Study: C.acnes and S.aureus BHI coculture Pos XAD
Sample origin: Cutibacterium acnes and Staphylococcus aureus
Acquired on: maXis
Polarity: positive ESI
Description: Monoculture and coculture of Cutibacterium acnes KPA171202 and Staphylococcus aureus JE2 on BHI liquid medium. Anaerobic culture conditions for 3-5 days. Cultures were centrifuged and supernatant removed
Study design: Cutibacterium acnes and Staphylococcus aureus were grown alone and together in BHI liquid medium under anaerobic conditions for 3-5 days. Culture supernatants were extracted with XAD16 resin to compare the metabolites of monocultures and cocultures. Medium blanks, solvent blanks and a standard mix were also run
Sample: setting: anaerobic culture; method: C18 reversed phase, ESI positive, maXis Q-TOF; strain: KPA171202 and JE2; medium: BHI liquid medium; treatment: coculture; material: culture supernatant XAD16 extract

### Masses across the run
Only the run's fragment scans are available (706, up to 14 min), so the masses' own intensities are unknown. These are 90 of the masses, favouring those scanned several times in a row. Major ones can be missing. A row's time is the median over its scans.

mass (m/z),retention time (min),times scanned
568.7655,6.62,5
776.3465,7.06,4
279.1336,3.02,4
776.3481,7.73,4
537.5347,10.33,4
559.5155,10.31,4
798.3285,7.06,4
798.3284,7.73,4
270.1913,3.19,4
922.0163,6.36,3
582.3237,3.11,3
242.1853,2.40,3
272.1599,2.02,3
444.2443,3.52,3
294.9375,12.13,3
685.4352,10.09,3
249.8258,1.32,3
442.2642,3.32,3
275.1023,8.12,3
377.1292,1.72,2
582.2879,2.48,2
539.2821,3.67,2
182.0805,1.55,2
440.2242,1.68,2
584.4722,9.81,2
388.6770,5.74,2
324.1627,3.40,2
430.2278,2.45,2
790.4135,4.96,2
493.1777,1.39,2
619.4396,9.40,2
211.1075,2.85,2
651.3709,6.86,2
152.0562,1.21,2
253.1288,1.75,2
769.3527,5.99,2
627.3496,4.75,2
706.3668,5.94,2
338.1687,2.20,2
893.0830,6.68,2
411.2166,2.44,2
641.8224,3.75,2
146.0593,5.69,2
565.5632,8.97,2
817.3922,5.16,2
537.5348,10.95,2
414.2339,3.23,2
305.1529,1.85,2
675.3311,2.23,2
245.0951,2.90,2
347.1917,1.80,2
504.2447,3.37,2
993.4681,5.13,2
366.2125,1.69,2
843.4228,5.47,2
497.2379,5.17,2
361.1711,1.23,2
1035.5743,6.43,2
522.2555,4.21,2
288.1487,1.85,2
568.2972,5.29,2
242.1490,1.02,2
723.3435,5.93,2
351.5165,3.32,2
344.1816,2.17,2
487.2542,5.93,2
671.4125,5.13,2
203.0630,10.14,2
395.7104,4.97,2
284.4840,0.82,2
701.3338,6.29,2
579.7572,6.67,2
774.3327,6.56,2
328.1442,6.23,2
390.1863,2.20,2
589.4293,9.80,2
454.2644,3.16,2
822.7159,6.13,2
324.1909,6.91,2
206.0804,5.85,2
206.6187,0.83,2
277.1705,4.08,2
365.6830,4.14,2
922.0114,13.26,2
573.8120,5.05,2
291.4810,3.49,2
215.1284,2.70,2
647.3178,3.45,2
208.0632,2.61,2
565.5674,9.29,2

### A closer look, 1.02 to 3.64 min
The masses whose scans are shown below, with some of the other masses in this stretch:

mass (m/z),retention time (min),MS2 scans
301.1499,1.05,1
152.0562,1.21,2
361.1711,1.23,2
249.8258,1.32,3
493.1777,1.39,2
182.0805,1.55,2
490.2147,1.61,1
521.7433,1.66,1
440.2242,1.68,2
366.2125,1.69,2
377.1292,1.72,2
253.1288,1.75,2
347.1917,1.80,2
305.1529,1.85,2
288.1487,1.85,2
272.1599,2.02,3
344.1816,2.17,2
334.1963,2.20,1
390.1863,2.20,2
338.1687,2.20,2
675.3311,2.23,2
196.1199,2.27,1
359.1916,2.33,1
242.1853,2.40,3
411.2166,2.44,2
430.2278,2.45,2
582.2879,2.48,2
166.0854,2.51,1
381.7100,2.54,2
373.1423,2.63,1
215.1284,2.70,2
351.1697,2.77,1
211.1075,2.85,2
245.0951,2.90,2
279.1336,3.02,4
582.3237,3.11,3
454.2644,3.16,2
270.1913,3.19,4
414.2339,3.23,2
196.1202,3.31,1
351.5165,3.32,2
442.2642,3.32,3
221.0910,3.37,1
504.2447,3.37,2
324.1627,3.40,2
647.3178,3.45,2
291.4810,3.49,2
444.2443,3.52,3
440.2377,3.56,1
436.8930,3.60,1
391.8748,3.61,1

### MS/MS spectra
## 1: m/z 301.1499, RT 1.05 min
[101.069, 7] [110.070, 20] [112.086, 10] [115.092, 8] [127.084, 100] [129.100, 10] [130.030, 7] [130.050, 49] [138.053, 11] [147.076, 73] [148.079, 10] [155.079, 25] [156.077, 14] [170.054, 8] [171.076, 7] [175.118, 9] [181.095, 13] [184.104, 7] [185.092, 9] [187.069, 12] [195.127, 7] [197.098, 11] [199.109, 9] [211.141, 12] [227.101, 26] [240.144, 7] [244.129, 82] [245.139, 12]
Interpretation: C12H21N4O5+; most likely C12H20N4O5 as [M+H]+. No structure assigned.
Peak assignments: m/z 112.086 C5H10N3+; m/z 130.050 C5H8NO3+; m/z 138.053 C5H6N4O+•; m/z 147.076 C5H11N2O3+; m/z 171.076 C7H11N2O3+; m/z 175.118 C6H15N4O2+; m/z 185.092 C8H13N2O3+; m/z 227.101 C10H15N2O4+; m/z 244.129 C10H18N3O4+
Possible structures for C12H20N4O5 [M+H]+ (probability): Gly-Pro-Gln, NCC(=O)N1CCCC1C(=O)NC(CCC(N)=O)C(=O)O 0.49; none of these 0.51

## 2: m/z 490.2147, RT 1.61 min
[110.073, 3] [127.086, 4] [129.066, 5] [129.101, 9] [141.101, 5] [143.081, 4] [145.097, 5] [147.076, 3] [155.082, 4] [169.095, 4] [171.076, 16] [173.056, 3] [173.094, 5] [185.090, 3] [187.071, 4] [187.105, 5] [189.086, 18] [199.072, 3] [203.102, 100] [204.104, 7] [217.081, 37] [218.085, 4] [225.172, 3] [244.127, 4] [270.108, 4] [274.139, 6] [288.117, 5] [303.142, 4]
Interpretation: Best ion formula, uncertain: C19H32N5O10+.
Peak assignments: m/z 129.066 C5H9N2O2+; m/z 129.101 C6H13N2O+; m/z 143.081 C6H11N2O2+; m/z 145.097 C6H13N2O2+; m/z 155.082 C7H11N2O2+; m/z 171.076 C7H11N2O3+; m/z 189.086 C7H13N2O4+; m/z 203.102 C8H15N2O4+; m/z 217.081 C8H13N2O5+; m/z 244.127 C10H18N3O4+; m/z 274.139 C11H20N3O5+; m/z 288.117 C11H18N3O6+; m/z 303.142 C14H23O7+

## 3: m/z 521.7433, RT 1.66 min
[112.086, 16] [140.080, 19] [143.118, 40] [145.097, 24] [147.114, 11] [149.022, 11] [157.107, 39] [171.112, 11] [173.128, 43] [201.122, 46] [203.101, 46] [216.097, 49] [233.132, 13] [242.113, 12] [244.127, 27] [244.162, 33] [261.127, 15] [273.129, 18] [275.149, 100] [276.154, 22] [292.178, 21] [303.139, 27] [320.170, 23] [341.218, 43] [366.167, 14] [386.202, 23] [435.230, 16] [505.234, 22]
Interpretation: Small ions: 143.118 C7H15N2O+, 112.086 C5H10N3+.

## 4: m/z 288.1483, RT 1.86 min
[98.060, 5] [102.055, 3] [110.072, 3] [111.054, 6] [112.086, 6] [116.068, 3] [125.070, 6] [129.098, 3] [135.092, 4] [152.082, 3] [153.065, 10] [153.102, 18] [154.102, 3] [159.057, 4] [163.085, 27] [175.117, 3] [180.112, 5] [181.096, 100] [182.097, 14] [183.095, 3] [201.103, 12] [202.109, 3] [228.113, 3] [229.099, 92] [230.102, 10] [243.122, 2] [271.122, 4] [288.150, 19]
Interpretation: C11H22N5O2S+; most likely C11H21N5O2S as [M+H]+. No structure assigned.
Peak assignments: m/z 98.060 C5H8NO+; m/z 111.054 C5H7N2O+; m/z 112.086 C5H10N3+; m/z 125.070 C6H9N2O+; m/z 135.092 C8H11N2+; m/z 153.065 C7H9N2O2+; m/z 153.102 C8H13N2O+; m/z 163.085 C9H11N2O+; m/z 180.112 C9H14N3O+; m/z 181.096 C9H13N2O2+; m/z 229.099 C10H17N2O2S+; m/z 288.150 C11H22N5O2S+ precursor
Possible structures for C11H21N5O2S [M+H]+ (probability): CSCCC1NC(=O)C(CCCNC(=N)N)NC1=O (in silico) 0.20; none of these 0.80

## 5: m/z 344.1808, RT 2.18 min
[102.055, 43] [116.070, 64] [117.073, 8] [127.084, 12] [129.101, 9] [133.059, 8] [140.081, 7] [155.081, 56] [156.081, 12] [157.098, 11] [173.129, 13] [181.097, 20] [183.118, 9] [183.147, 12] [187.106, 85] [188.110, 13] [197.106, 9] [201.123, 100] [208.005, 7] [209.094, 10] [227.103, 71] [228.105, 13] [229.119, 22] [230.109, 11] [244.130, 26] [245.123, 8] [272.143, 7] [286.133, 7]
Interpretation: Best ion formula, uncertain: C15H26N3O6+.
Peak assignments: m/z 102.055 C4H8NO2+; m/z 116.070 C5H10NO2+; m/z 129.101 C6H13N2O+; m/z 140.081 C6H10N3O+; m/z 155.081 C7H11N2O2+; m/z 156.081 C11H10N+; m/z 157.098 C7H13N2O2+; m/z 173.129 C8H17N2O2+; m/z 181.097 C9H13N2O2+; m/z 187.106 C8H15N2O3+; m/z 197.106 C13H13N2+; m/z 201.123 C9H17N2O3+; m/z 209.094 C13H11N3+•; m/z 227.103 C10H15N2O4+; m/z 229.119 C10H17N2O4+

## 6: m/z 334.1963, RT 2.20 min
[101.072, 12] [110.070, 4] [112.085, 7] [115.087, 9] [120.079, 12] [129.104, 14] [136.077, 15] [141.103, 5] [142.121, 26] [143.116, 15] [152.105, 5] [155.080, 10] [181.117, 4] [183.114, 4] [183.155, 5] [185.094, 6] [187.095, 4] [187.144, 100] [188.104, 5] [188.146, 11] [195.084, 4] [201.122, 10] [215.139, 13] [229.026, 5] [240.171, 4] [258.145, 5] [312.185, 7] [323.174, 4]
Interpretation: C14H28N3O6+; most likely C14H27N3O6 as [M+H]+. No structure assigned. A better scan would help confirm this.
Peak assignments: m/z 110.070 C5H8N3+; m/z 115.087 C5H11N2O+; m/z 120.079 C8H10N+; m/z 155.080 C7H11N2O2+; m/z 181.117 C6H17N2O4+; m/z 187.144 C9H19N2O2+; m/z 201.122 C9H17N2O3+; m/z 215.139 C10H19N2O3+; m/z 240.171 C12H22N3O2+
Possible structures for C14H27N3O6 [M+H]+ (probability): Leu-Thr-Thr, CC(C)CC(N)C(=O)NC(C(=O)NC(C(=O)O)C(C)O)C(C)O 0.09; Ile-Thr-Thr, CCC(C)C(N)C(=O)NC(C(=O)NC(C(=O)O)C(C)O)C(C)O 0.03; Thr-Ile-Thr, CCC(C)C(NC(=O)C(N)C(C)O)C(=O)NC(C(=O)O)C(C)O 0.03; none of these 0.85

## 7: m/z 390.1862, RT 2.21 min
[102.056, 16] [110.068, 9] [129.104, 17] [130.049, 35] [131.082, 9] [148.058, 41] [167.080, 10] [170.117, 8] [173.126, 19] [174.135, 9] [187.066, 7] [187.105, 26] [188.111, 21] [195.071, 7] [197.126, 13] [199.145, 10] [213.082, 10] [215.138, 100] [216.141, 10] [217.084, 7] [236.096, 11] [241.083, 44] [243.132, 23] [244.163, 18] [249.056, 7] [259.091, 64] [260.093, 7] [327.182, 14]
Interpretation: C16H28N3O8+; most likely C16H27N3O8 as [M+H]+. No structure assigned. A better scan would help confirm this.
Peak assignments: m/z 130.049 C5H8NO3+; m/z 167.080 C8H11N2O2+; m/z 170.117 C9H16NO2+; m/z 215.138 C10H19N2O3+; m/z 217.084 C13H13O3+; m/z 241.083 C10H13N2O5+; m/z 243.132 C11H19N2O4+; m/z 244.163 C11H22N3O3+; m/z 259.091 C10H15N2O6+
Possible structures for C16H27N3O8 [M+H]+ (probability): Leu-Glu-Glu, CC(C)CC(N)C(=O)NC(CCC(=O)O)C(=O)NC(CCC(=O)O)C(=O)O 0.13; Ile-Glu-Glu, CCC(C)C(N)C(=O)NC(CCC(=O)O)C(=O)NC(CCC(=O)O)C(=O)O 0.09; none of these 0.78

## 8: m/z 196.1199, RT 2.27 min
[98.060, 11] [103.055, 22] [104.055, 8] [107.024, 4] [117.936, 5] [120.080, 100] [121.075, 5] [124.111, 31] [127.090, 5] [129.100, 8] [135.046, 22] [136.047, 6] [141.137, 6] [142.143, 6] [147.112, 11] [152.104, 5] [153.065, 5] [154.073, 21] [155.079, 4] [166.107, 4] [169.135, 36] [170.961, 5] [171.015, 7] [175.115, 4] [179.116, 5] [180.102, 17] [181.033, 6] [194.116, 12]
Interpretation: Losses from the precursor: C3H6 to 154.073. Small ions: 124.111 C8H14N+, 120.080 C8H10N+. Often a marker: 120.080 (phenylalanine immonium); isomers are possible.

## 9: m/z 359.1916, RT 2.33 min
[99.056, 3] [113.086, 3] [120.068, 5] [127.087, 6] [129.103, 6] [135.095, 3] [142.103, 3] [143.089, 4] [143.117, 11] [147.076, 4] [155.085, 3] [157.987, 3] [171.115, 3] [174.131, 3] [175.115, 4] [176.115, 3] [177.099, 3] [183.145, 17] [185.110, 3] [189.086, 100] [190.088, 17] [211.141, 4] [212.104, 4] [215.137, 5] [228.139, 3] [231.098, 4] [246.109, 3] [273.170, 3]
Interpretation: Small ions: 129.103 C6H13N2O+, 127.087 C6H11N2O+.

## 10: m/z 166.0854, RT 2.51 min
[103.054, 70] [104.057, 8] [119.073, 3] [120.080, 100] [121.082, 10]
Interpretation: [M+H]+ of C9H11NO2, probably Phenylalanine, NC(Cc1ccccc1)C(=O)O. Class: Carboxylic acids and derivatives.
Peak assignments: m/z 103.054 C8H7+; m/z 120.080 C8H10N+ phenylalanine immonium
Possible structures for C9H11NO2 [M+H]+ (probability): Phenylalanine, NC(Cc1ccccc1)C(=O)O 0.82; none of these 0.18

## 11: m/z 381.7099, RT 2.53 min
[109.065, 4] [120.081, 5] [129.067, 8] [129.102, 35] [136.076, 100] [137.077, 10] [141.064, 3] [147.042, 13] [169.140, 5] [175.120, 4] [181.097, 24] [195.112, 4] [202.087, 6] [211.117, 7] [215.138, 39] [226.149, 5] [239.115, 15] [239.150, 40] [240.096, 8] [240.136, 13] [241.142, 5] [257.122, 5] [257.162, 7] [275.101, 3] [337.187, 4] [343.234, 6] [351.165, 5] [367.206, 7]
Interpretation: Small ions: 136.076 C8H10NO+, 120.081 C8H10N+. Often a marker: 136.076 (tyrosine immonium); isomers are possible.

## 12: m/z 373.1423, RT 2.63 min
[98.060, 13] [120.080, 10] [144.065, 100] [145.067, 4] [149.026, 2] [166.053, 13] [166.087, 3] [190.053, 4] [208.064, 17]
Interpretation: Tentative formulas, best first: C16H25N2O6S+, score 0.23. Small ions: 144.065 C6H10NO3+, 120.080 C8H10N+.

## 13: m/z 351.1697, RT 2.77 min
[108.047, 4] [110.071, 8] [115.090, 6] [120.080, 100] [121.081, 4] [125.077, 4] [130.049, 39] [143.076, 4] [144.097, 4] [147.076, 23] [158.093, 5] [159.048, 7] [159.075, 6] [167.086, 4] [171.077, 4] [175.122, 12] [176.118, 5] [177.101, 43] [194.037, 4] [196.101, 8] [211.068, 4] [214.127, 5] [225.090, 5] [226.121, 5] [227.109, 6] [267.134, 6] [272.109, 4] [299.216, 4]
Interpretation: Small ions: 159.075 C6H11N2O3+, 130.049 C5H8NO3+, 120.080 C8H10N+. Often a marker: 120.080 (phenylalanine immonium); isomers are possible.

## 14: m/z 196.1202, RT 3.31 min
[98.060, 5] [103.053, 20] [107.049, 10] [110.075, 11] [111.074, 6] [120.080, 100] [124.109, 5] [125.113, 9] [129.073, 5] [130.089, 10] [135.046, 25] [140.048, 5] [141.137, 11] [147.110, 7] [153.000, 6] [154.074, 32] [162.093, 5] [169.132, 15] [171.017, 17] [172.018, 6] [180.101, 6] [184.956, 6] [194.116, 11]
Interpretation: Losses from the precursor: C3H6 to 154.074. Small ions: 120.080 C8H10N+. Often a marker: 120.080 (phenylalanine immonium); isomers are possible.

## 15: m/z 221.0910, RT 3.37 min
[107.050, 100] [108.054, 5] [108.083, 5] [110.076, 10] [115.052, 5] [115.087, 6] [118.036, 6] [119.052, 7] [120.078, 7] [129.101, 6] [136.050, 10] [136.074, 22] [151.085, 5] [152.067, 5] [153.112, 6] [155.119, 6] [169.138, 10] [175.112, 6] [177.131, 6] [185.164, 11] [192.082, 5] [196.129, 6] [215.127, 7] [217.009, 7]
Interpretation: [M+H]+ of C11H12N2O3; probably O=C1CNC(=O)C(Cc2ccc(O)cc2)N1 or a near isomer.
Peak assignments: m/z 107.050 C7H7O+; m/z 136.074 C8H10NO+

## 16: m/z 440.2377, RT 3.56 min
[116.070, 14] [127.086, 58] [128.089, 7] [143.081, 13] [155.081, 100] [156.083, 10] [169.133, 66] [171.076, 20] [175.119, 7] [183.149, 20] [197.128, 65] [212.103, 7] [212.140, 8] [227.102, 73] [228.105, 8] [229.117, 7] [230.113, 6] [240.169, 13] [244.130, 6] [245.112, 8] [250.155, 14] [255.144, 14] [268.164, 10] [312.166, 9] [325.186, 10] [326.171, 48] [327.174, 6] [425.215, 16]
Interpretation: Tentative formulas, best first: C21H34N3O7+, score 0.15. Small ions: 143.081 C6H11N2O2+, 116.070 C5H10NO2+.

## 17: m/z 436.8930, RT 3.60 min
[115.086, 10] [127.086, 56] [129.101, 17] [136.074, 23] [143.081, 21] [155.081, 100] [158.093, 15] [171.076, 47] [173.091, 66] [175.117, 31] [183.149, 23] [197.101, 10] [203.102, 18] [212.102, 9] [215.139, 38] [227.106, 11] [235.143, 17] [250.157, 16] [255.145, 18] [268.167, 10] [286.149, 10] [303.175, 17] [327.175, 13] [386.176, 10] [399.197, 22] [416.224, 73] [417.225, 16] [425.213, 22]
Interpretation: Small ions: 173.091 C7H13N2O3+, 143.081 C6H11N2O2+, 115.086 C5H11N2O+.

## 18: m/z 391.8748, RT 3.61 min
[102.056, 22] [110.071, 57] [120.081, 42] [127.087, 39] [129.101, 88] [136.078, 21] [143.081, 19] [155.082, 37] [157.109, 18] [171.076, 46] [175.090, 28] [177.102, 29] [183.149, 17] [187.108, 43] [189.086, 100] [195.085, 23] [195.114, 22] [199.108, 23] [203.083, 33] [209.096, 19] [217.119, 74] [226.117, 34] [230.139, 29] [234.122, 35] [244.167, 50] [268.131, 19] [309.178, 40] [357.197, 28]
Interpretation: Small ions: 143.081 C6H11N2O2+, 127.087 C6H11N2O+, 120.081 C8H10N+. Often a marker: 120.081 (phenylalanine immonium); isomers are possible.

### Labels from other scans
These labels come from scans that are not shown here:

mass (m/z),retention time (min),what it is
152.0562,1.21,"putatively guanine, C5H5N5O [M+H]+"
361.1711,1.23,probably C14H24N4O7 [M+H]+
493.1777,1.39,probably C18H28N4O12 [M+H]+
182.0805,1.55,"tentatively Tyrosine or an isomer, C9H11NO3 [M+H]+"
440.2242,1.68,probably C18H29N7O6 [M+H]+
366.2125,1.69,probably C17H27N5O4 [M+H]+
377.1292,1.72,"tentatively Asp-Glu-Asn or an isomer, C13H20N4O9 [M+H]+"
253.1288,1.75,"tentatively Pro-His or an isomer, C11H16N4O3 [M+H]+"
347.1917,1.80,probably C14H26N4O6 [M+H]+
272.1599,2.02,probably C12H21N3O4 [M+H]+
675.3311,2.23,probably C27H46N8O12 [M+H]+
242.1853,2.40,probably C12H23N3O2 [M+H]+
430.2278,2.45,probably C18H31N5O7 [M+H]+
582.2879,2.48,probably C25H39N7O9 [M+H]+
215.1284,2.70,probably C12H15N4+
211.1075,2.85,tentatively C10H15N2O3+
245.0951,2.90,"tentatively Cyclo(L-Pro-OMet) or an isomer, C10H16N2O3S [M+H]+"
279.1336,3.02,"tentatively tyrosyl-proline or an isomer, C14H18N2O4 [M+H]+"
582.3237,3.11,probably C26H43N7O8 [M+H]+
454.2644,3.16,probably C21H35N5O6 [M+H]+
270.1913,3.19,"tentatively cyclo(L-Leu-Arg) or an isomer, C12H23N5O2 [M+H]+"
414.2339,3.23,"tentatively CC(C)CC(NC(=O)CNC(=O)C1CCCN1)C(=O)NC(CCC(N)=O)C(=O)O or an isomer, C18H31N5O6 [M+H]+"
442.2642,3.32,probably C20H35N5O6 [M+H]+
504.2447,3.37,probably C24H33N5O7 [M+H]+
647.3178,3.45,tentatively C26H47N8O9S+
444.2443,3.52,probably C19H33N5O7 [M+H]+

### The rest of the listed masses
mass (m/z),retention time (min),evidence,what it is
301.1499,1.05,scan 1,probably C12H20N4O5 [M+H]+
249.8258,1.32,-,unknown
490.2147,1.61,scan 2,tentatively C19H32N5O10+
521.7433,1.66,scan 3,unknown
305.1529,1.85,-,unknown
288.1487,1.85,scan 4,probably C11H21N5O2S [M+H]+
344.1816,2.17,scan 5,tentatively C15H26N3O6+
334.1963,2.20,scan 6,probably C14H27N3O6 [M+H]+
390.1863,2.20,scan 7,probably C16H27N3O8 [M+H]+
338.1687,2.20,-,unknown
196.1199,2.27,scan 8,unknown
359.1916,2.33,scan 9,unknown
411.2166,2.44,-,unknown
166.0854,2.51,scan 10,"likely Phenylalanine, C9H11NO2 [M+H]+"
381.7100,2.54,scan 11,unknown
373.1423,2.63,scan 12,unknown
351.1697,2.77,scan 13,unknown
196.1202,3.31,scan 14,unknown
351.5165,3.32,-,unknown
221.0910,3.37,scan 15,"likely O=C1CNC(=O)C(Cc2ccc(O)cc2)N1 or an isomer, C11H12N2O3 [M+H]+"
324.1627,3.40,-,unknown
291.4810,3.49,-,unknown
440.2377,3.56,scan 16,unknown
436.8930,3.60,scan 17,unknown
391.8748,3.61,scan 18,unknown